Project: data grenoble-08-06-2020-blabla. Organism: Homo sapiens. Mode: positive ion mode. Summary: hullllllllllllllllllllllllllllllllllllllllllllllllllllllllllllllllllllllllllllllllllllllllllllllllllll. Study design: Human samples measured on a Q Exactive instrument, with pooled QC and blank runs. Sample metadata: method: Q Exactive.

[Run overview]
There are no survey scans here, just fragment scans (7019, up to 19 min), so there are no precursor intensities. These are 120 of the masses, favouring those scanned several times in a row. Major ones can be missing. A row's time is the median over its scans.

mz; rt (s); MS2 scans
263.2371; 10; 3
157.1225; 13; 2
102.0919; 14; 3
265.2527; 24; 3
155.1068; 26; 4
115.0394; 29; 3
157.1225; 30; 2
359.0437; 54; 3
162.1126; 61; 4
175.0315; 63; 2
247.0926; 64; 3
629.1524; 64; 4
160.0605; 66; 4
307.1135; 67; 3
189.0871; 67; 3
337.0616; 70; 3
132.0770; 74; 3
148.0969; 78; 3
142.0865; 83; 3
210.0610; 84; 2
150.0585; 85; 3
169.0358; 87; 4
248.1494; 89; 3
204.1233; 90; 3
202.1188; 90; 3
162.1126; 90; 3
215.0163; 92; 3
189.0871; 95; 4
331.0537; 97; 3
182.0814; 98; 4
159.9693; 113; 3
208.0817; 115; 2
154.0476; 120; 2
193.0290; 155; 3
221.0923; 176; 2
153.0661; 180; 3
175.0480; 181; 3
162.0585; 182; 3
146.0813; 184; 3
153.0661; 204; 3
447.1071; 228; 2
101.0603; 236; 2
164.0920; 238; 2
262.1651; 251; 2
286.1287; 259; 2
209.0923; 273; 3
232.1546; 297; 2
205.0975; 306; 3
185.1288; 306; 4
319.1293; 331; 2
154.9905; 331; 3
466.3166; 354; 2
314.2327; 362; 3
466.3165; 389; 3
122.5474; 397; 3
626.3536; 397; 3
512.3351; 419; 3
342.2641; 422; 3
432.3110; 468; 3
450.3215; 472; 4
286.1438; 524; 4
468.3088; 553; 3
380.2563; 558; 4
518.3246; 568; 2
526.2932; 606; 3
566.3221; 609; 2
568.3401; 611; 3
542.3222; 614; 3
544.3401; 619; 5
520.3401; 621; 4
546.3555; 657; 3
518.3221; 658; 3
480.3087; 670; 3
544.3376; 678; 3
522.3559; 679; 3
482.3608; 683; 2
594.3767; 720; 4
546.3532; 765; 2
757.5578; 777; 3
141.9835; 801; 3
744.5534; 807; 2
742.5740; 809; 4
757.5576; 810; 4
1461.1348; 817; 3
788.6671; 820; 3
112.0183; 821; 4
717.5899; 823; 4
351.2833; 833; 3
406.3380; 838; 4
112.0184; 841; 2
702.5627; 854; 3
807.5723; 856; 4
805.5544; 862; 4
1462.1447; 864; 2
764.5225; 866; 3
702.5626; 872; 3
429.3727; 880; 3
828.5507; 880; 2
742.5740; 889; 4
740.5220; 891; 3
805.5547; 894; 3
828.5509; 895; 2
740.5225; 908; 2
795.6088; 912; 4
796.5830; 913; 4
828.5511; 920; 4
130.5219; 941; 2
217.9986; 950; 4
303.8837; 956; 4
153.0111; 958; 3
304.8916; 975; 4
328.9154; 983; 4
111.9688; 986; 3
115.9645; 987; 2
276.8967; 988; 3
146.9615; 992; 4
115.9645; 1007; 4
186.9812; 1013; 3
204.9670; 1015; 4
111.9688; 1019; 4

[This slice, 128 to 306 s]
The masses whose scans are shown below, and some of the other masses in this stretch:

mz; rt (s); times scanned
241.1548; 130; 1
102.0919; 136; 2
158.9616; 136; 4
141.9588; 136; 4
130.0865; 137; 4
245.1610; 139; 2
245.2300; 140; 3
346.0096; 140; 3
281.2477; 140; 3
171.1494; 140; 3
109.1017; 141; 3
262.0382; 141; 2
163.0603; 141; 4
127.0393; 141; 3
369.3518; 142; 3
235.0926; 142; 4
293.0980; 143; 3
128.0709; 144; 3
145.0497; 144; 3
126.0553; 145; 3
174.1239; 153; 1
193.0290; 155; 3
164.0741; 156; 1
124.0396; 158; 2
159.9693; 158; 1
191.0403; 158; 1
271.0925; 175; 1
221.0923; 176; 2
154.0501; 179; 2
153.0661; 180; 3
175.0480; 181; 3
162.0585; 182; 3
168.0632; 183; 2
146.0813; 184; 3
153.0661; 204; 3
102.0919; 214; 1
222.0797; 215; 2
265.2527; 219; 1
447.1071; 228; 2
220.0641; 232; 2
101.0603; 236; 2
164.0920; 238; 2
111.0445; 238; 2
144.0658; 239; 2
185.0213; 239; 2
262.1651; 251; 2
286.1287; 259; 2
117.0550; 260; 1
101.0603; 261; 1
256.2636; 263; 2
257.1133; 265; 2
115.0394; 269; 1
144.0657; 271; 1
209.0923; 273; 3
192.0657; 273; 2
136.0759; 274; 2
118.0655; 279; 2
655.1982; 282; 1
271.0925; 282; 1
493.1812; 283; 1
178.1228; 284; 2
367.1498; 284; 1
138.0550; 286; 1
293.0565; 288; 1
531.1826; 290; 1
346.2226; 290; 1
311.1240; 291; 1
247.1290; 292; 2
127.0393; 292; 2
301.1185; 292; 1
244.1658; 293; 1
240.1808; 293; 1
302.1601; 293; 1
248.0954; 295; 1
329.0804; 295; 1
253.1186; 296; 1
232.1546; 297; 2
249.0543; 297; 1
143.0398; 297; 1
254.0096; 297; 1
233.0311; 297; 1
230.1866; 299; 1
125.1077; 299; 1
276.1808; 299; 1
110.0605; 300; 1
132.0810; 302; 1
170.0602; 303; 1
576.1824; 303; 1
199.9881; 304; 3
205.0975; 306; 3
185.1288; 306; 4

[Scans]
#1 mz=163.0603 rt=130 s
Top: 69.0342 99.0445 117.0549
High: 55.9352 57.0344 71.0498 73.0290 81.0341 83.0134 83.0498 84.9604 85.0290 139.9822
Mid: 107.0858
Composition C6H11O5+; not identified further.
Peak assignments:
117.0549 C5H9O3+
99.0445 C5H7O2+
85.0290 C4H5O2+
83.0498 C5H7O+
83.0134 C4H3O2+
81.0341 C5H5O+
73.0290 C3H5O2+
71.0498 C4H7O+
69.0342 C4H5O+
57.0344 C3H5O+

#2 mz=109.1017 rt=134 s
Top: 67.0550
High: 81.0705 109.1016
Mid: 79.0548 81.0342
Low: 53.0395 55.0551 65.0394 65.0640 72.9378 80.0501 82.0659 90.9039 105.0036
Composition C8H13+; not identified further.
Peak assignments:
109.1016 precursor
81.0705 C6H9+
79.0548 C6H7+
67.0550 C5H7+
55.0551 C4H7+
53.0395 C4H5+

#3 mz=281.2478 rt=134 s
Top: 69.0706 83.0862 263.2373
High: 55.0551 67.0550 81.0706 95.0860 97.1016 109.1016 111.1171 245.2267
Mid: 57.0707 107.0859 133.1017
Composition C18H33O2+; not identified further. Likely class: Fatty Acyls.
Peak assignments:
263.2373 C18H31O+
245.2267 C18H29+
133.1017 C10H13+
111.1171 C8H15+
109.1016 C8H13+
107.0859 C8H11+
97.1016 C7H13+
95.0860 C7H11+
83.0862 C6H11+
81.0706 C6H9+
69.0706 C5H9+
67.0550 C5H7+
57.0707 C4H9+
55.0551 C4H7+

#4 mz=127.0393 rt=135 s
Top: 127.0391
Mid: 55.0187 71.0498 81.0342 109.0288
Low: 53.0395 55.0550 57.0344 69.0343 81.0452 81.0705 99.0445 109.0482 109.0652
Composition C6H7O3+; not identified further.
Peak assignments:
127.0391 precursor
109.0288 C6H5O2+
99.0445 C5H7O2+
81.0342 C5H5O+
71.0498 C4H7O+
69.0343 C4H5O+
57.0344 C3H5O+
55.0550 C4H7+
55.0187 C3H3O+
53.0395 C4H5+

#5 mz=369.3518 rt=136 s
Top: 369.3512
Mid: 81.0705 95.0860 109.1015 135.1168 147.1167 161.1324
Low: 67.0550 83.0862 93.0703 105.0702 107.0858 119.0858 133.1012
Composition C27H45+; not identified further.
Ranked candidates:
Cholestan-3-One, CC(C)CCCC(C)C1CCC2C3CCC4CC(=O)CCC4(C)C3CCC12C as [M+H-H2O]+, p=0.18
5-beta-cholestan-3-beta,6-beta-diol, CC(C)CCCC(C)C1CCC2C3CC(O)C4CC(O)CCC4(C)C3CCC12C as [M+H-2H2O]+, p=0.07
5beta-cholestane-3alpha,7alpha-diol, CC(C)CCCC(C)C1CCC2C3C(O)CC4CC(O)CCC4(C)C3CCC12C as [M+H-2H2O]+, p=0.06
5alpha-Hydroxycholesterol, CC(C)CCCC(C)C1CCC2C3CCC4(O)CC(O)CCC4(C)C3CCC12C as [M+H-2H2O]+, p=0.06
CC(C)CCCC(C)C1CCC2C3CCC4CC(O)CC(O)C4(C)C3CCC12C as [M+H-2H2O]+, p=0.05
none of these, p=0.58
Peak assignments:
369.3512 precursor
161.1324 C12H17+
147.1167 C11H15+
135.1168 C10H15+
133.1012 C10H13+
119.0858 C9H11+
109.1015 C8H13+
107.0858 C8H11+
105.0702 C8H9+
95.0860 C7H11+
93.0703 C7H9+
83.0862 C6H11+
81.0705 C6H9+
67.0550 C5H7+

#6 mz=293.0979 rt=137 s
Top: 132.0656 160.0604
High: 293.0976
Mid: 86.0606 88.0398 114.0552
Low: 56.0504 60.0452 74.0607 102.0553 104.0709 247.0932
C10H16N2O8, seen as [M+H]+. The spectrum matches EDTA, O=C(O)CN(CCN(CC(=O)O)CC(=O)O)CC(=O)O (MSI level 2).
Peak assignments:
293.0976 precursor
247.0932 C9H15N2O6+
160.0604 C6H10NO4+ (*CCN(CC(=O)O)CC(=O)O)
132.0656 C5H10NO3+
114.0552 C5H8NO2+
104.0709 C4H10NO2+
102.0553 C4H8NO2+
88.0398 C3H6NO2+
86.0606 C4H8NO+
74.0607 C3H8NO+
60.0452 C2H6NO+
56.0504 C3H6N+

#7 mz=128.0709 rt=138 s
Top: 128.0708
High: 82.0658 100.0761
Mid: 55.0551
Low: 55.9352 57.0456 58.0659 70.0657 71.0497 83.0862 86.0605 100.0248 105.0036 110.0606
Composition C6H10NO2+; not identified further. Likely class: Carboxylic acids and derivatives.
Peak assignments:
128.0708 precursor
110.0606 C6H8NO+
100.0761 C5H10NO+
86.0605 C4H8NO+
82.0658 C5H8N+
71.0497 C4H7O+
70.0657 C4H8N+
58.0659 C3H8N+
55.0551 C4H7+

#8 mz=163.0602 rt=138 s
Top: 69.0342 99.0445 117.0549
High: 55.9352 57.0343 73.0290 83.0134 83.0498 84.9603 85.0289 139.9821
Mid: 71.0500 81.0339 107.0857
Composition C6H11O5+; not identified further.
Peak assignments:
117.0549 C5H9O3+
99.0445 C5H7O2+
85.0289 C4H5O2+
83.0498 C5H7O+
83.0134 C4H3O2+
81.0339 C5H5O+
73.0290 C3H5O2+
71.0500 C4H7O+
69.0342 C4H5O+
57.0343 C3H5O+

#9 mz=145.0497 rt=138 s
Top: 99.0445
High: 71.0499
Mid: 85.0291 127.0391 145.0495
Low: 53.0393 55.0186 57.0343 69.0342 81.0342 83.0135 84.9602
Composition C6H9O4+; not identified further.
Peak assignments:
145.0495 precursor
127.0391 C6H7O3+
99.0445 C5H7O2+
85.0291 C4H5O2+
81.0342 C5H5O+
71.0499 C4H7O+
57.0343 C3H5O+
55.0186 C3H3O+
53.0393 C4H5+

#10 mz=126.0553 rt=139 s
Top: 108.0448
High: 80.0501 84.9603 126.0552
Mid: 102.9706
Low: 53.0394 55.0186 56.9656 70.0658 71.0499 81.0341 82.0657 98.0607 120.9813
C6H8NO2+; most likely C6H7NO2 as [M+H]+. No structure assigned.
Ranked candidates for C6H7NO2 [M+H]+:
4-aminobenzene-1,3-diol, Nc1ccc(O)cc1O, p=0.09
4-Aminocatechol, Nc1ccc(O)c(O)c1, p=0.09
3-aminobenzene-1,2-diol, Nc1cccc(O)c1O, p=0.07
2-aminobenzene-1,3-diol, Nc1c(O)cccc1O, p=0.05
aminohydroquinone, Nc1cc(O)ccc1O, p=0.04
none of these, p=0.66
Peak assignments:
126.0552 precursor
108.0448 C6H6NO+
98.0607 C5H8NO+
80.0501 C5H6N+
70.0658 C4H8N+

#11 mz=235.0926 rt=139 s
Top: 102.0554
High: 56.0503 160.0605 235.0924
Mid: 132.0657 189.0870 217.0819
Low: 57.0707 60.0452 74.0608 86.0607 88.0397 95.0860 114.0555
Likely Ethylenediaminetriacetic acid, O=C(O)CNCCN(CC(=O)O)CC(=O)O (C8H14N2O6, [M+H]+).
Ranked candidates for C8H14N2O6 [M+H]+:
Ethylenediaminetriacetic acid, O=C(O)CNCCN(CC(=O)O)CC(=O)O, p=0.71
none of these, p=0.29
Peak assignments:
235.0924 precursor
217.0819 C8H13N2O5+
189.0870 C7H13N2O4+
160.0605 C6H10NO4+ (*CCN(CC(=O)O)CC(=O)O)
132.0657 C5H10NO3+
114.0555 C5H8NO2+
102.0554 C4H8NO2+ (*CCNCC(=O)O)
88.0397 C3H6NO2+
86.0607 C4H8NO+
56.0503 C3H6N+

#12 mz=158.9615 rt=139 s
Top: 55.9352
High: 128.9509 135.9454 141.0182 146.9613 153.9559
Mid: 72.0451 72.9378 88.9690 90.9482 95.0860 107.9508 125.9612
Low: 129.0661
Reads as salt cluster ion.

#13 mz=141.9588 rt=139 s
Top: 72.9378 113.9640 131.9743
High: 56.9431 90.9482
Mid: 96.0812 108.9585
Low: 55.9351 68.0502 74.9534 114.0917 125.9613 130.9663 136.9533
Reads as inorganic or metal-containing ion.

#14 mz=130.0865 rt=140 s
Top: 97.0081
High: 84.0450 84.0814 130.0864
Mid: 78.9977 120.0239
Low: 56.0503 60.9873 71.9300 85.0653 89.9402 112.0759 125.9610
Composition C6H12NO2+; not identified further.

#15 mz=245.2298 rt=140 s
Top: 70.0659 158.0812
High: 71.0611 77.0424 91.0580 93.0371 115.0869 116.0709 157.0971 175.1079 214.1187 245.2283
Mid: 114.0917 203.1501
Not annotated.

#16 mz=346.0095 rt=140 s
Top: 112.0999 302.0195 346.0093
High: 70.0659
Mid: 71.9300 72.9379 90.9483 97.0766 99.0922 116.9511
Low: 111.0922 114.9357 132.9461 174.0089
Probably not a sample metabolite as such: iron adduct ion, FeC10H14N2O8+.

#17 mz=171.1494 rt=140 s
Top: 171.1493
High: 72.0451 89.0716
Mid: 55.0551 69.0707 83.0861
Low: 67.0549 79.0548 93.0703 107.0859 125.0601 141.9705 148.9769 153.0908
C9H19N2O+; most likely C9H18N2O as [M+H]+. No structure assigned.
Ranked candidates for C9H18N2O [M+H]+:
3-Cyclohexyl-1,1-dimethylurea, CN(C)C(=O)NC1CCCCC1, p=0.47
none of these, p=0.53
Peak assignments:
171.1493 precursor
107.0859 C8H11+
93.0703 C7H9+
89.0716 C3H9N2O+
83.0861 C6H11+
79.0548 C6H7+
72.0451 C3H6NO+
69.0707 C5H9+
67.0549 C5H7+
55.0551 C4H7+

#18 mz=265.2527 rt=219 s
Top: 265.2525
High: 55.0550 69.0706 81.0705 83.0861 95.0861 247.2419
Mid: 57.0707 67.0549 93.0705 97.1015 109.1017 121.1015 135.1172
Composition C18H33O+; not identified further. Likely class: Fatty Acyls.
Peak assignments:
265.2525 precursor
135.1172 C10H15+
121.1015 C9H13+
109.1017 C8H13+
97.1015 C7H13+
95.0861 C7H11+
93.0705 C7H9+
83.0861 C6H11+
81.0705 C6H9+
69.0706 C5H9+
67.0549 C5H7+
57.0707 C4H9+
55.0550 C4H7+

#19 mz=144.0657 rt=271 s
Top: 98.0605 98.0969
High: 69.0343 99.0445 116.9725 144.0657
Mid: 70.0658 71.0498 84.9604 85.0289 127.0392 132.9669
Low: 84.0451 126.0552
Composition C6H10NO3+; not identified further.
Peak assignments:
144.0657 precursor
127.0392 C6H7O3+
126.0552 C6H8NO2+
99.0445 C5H7O2+
98.0605 C5H8NO+
85.0289 C4H5O2+
84.0451 C4H6NO+
71.0498 C4H7O+
70.0658 C4H8N+
69.0343 C4H5O+

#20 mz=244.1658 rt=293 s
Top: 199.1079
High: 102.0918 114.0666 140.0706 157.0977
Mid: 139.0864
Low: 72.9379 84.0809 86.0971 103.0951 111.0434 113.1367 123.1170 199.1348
Mass differences fit C2H7N to 199.1079. Fragments with one fitting formula: 157.0977 C7H13N2O2+, 123.1170 C9H15+, 114.0666 C4H8N3O+, 102.0918 C5H12NO+, 86.0971 C5H12N+, 84.0809 C5H10N+.

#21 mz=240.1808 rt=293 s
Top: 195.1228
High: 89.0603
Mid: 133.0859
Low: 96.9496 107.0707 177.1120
Likely 3,6,9,12-Tetraoxatetradecan-1-ol, CCOCCOCCOCCOCCO (C10H22O5, [M+NH4]+).
Ranked candidates for C10H22O5 [M+NH4]+:
3,6,9,12-Tetraoxatetradecan-1-ol, CCOCCOCCOCCOCCO, p=0.73
none of these, p=0.27
Peak assignments:
195.1228 C8H19O5+
177.1120 C8H17O4+
107.0707 C4H11O3+ (*OCCOCCO)
89.0603 C4H9O2+

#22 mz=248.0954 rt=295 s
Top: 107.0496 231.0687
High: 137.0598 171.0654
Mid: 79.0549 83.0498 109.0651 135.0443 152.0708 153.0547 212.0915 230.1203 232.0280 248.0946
Composition C10H18NO4S+; not identified further. A better scan would help confirm this.
Peak assignments:
248.0946 precursor
231.0687 C10H15O4S+
171.0654 C8H11O4+
153.0547 C8H9O3+
152.0708 C8H10NO2+
137.0598 C8H9O2+
135.0443 C8H7O2+
109.0651 C7H9O+
107.0496 C7H7O+
83.0498 C5H7O+
79.0549 C6H7+

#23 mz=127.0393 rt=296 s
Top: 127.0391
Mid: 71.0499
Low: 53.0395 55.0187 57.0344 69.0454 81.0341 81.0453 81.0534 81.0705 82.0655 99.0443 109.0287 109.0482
Mass differences fit H2O to 109.0287, CO to 99.0443, CH2O2 to 81.0341, C2H2O3 to 53.0395. Fragments with one fitting formula: 109.0287 C6H5O2+, 99.0443 C5H7O2+, 81.0453 C4H5N2+, 81.0341 C5H5O+, 71.0499 C4H7O+, 69.0454 C3H5N2+.

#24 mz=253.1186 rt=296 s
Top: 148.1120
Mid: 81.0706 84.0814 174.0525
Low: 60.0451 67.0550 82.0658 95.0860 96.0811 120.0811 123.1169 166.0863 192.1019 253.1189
Tentative composition C12H17N2O4+.
Peak assignments:
253.1189 precursor
192.1019 C11H14NO2+
166.0863 C9H12NO2+
148.1120 C10H14N+
123.1169 C9H15+
120.0811 C8H10N+
96.0811 C6H10N+
95.0860 C7H11+
84.0814 C5H10N+
82.0658 C5H8N+
81.0706 C6H9+
67.0550 C5H7+
60.0451 C2H6NO+

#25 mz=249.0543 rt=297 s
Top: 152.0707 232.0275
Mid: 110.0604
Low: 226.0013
Best structure, with high confidence: Paracetamol sulfate, CC(=O)Nc1ccc(OS(=O)(=O)O)cc1 (C8H9NO5S, [M+NH4]+).
Ranked candidates for C8H9NO5S [M+NH4]+:
Paracetamol sulfate, CC(=O)Nc1ccc(OS(=O)(=O)O)cc1, p=0.96
none of these, p=0.04
Peak assignments:
232.0275 C8H10NO5S+
152.0707 C8H10NO2+ (*Oc1ccc(NC(C)=O)cc1)
110.0604 C6H8NO+

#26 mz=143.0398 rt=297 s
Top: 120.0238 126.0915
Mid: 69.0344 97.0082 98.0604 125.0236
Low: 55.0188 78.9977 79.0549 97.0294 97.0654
Fragments with one fitting formula: 98.0604 C5H8NO+.

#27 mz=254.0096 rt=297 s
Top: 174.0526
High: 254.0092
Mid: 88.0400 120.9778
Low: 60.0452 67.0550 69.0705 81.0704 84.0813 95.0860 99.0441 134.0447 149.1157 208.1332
Comes out with scan 25, and the two masses fit one molecule, C8H9NO5S, as [M+NH4]+ there and [M+Na]+ here. Likely Paracetamol sulfate, CC(=O)Nc1ccc(OS(=O)(=O)O)cc1 (C8H9NO5S, [M+Na]+).
Ranked candidates for C8H9NO5S [M+Na]+:
Paracetamol sulfate, CC(=O)Nc1ccc(OS(=O)(=O)O)cc1, p=0.84
none of these, p=0.16
Peak assignments:
254.0092 precursor
174.0526 C8H9NNaO2+
120.9778 C3NNaO3+•
88.0400 C3H6NO2+
81.0704 C6H9+
69.0705 C5H9+
67.0550 C5H7+
60.0452 C2H6NO+

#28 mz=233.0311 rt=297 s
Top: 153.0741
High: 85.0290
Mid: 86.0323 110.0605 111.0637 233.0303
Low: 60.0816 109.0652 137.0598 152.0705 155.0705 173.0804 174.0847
Composition C8H10NO5S+; not identified further. What was isolated is the M+1 isotope of that ion.

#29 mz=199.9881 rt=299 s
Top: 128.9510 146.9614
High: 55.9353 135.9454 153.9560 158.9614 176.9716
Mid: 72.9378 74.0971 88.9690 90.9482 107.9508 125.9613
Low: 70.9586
Reads as inorganic or metal-containing ion.

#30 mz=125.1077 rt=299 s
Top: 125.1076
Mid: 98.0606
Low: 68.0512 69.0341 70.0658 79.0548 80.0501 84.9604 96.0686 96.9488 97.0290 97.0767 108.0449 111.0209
Composition C7H13N2+; not identified further. Possibly formed in the source.

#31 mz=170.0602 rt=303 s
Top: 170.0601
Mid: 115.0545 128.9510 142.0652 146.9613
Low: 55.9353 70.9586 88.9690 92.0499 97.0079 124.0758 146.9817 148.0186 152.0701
Composition C11H8NO+; not identified further. Possibly formed in the source.

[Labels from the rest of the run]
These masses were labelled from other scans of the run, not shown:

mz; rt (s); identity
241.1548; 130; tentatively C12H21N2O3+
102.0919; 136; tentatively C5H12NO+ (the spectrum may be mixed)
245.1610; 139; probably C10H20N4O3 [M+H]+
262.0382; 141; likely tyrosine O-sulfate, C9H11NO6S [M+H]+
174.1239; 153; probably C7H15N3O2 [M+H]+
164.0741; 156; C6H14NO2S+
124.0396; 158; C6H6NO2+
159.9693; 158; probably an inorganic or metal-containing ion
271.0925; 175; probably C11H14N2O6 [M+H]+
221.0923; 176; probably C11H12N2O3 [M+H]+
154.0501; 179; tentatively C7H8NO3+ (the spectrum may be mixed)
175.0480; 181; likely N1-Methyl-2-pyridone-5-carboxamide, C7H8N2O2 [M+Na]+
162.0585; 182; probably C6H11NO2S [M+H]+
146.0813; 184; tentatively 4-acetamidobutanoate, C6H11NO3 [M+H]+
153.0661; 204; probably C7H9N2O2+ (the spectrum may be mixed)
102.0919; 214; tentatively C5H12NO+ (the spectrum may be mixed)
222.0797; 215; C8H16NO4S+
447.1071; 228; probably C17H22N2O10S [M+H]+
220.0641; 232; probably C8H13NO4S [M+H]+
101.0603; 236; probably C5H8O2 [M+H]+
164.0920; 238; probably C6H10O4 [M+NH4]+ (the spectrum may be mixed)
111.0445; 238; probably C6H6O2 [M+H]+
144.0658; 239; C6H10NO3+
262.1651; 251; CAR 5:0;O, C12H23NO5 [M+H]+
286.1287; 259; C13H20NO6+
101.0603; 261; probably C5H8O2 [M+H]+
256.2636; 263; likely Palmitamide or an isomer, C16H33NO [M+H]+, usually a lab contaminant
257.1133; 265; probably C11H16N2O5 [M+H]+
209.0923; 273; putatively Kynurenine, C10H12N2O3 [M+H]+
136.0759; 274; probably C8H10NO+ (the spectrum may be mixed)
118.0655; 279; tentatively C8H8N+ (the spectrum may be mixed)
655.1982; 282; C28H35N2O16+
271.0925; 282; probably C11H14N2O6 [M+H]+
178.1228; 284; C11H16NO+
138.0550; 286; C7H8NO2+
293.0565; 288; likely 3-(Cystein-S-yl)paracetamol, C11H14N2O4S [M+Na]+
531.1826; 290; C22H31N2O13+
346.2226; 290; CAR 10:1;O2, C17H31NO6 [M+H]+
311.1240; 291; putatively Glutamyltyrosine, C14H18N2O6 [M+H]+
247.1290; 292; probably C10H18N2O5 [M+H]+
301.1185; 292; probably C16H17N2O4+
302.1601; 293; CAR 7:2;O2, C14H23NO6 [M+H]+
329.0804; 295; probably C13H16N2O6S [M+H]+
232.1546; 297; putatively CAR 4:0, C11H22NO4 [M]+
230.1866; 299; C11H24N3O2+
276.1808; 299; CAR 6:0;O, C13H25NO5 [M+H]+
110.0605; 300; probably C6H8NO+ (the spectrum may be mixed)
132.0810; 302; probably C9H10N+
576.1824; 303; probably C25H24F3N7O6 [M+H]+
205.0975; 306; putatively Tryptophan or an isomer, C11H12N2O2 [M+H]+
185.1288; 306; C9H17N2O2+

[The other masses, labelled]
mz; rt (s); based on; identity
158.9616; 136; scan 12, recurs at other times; probably a salt cluster ion (perhaps background, or a peak's tail)
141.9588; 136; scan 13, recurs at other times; probably an inorganic or metal-containing ion (perhaps background, or a peak's tail)
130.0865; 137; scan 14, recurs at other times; probably C6H12NO2+ (perhaps background, or a peak's tail)
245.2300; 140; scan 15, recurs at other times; unlabelled (perhaps background, or a peak's tail)
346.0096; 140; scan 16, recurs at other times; probably an iron adduct ion (perhaps background, or a peak's tail)
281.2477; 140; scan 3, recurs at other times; C18H33O2+ (perhaps background, or a peak's tail)
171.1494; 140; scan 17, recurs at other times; probably C9H18N2O [M+H]+ (perhaps background, or a peak's tail)
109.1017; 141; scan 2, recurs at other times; C8H13+ (perhaps background, or a peak's tail)
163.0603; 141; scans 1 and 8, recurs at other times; C6H11O5+ (perhaps background, or a peak's tail)
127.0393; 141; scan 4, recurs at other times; C6H7O3+ (perhaps background, or a peak's tail)
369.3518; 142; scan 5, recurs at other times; C27H45+ (perhaps background, or a peak's tail)
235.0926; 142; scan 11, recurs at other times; likely Ethylenediaminetriacetic acid, C8H14N2O6 [M+H]+ (perhaps background, or a peak's tail)
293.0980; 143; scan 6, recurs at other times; putatively EDTA, C10H16N2O8 [M+H]+, usually a lab contaminant (perhaps background, or a peak's tail)
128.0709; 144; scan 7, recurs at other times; C6H10NO2+ (perhaps background, or a peak's tail)
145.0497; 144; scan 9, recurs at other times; C6H9O4+ (perhaps background, or a peak's tail)
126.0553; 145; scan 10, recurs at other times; probably C6H7NO2 [M+H]+ (perhaps background, or a peak's tail)
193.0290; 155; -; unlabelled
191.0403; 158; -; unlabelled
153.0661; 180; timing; probably [M+H]+ of the molecule that gives 175.0480 (likely N1-Methyl-2-pyridone-5-carboxamide)
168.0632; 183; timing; probably [M+Na]+ of the molecule that gives 146.0813 (tentatively 4-acetamidobutanoate)
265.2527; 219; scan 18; C18H33O+
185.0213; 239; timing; probably [M+K]+ of the molecule that gives 164.0920 (C6H10O4)
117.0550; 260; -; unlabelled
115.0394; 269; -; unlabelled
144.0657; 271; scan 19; C6H10NO3+
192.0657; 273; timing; probably [M+H-NH3]+ of the molecule that gives 209.0923 (putatively Kynurenine)
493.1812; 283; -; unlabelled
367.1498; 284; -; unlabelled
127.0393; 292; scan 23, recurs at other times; unlabelled (perhaps background, or a peak's tail)
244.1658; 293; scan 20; unlabelled
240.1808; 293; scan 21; likely 3,6,9,12-Tetraoxatetradecan-1-ol, C10H22O5 [M+NH4]+, usually a lab contaminant
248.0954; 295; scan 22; probably C10H18NO4S+
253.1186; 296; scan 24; tentatively C12H17N2O4+
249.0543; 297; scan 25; Paracetamol sulfate, C8H9NO5S [M+NH4]+
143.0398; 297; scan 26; unlabelled
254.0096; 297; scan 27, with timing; probably [M+Na]+ of the molecule that gives 249.0543 (Paracetamol sulfate)
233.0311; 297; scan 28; perhaps an isotope peak of C8H10NO5S+
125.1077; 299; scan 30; probably C7H13N2+
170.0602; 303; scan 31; probably C11H8NO+
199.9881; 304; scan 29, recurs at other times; probably an inorganic or metal-containing ion (perhaps background, or a peak's tail)

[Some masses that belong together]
- At 181 s, 2 masses probably come from one molecule, likely N1-Methyl-2-pyridone-5-carboxamide (C7H8N2O2): 175.0480 [M+Na]+ and 153.0661 [M+H]+.
- At 184 s, 2 masses probably come from one molecule, tentatively 4-acetamidobutanoate (C6H11NO3): 146.0813 [M+H]+ and 168.0632 [M+Na]+.
- At 238 s, 2 masses probably come from one molecule, C6H10O4: 164.0920 [M+NH4]+ and 185.0213 [M+K]+.
- At 273 s, 2 masses probably come from one molecule, putatively Kynurenine (C10H12N2O3): 209.0923 [M+H]+ and 192.0657 [M+H-NH3]+.
- At 297 s, 2 masses probably come from one molecule, Paracetamol sulfate (C8H9NO5S): 249.0543 [M+NH4]+ and 254.0096 [M+Na]+.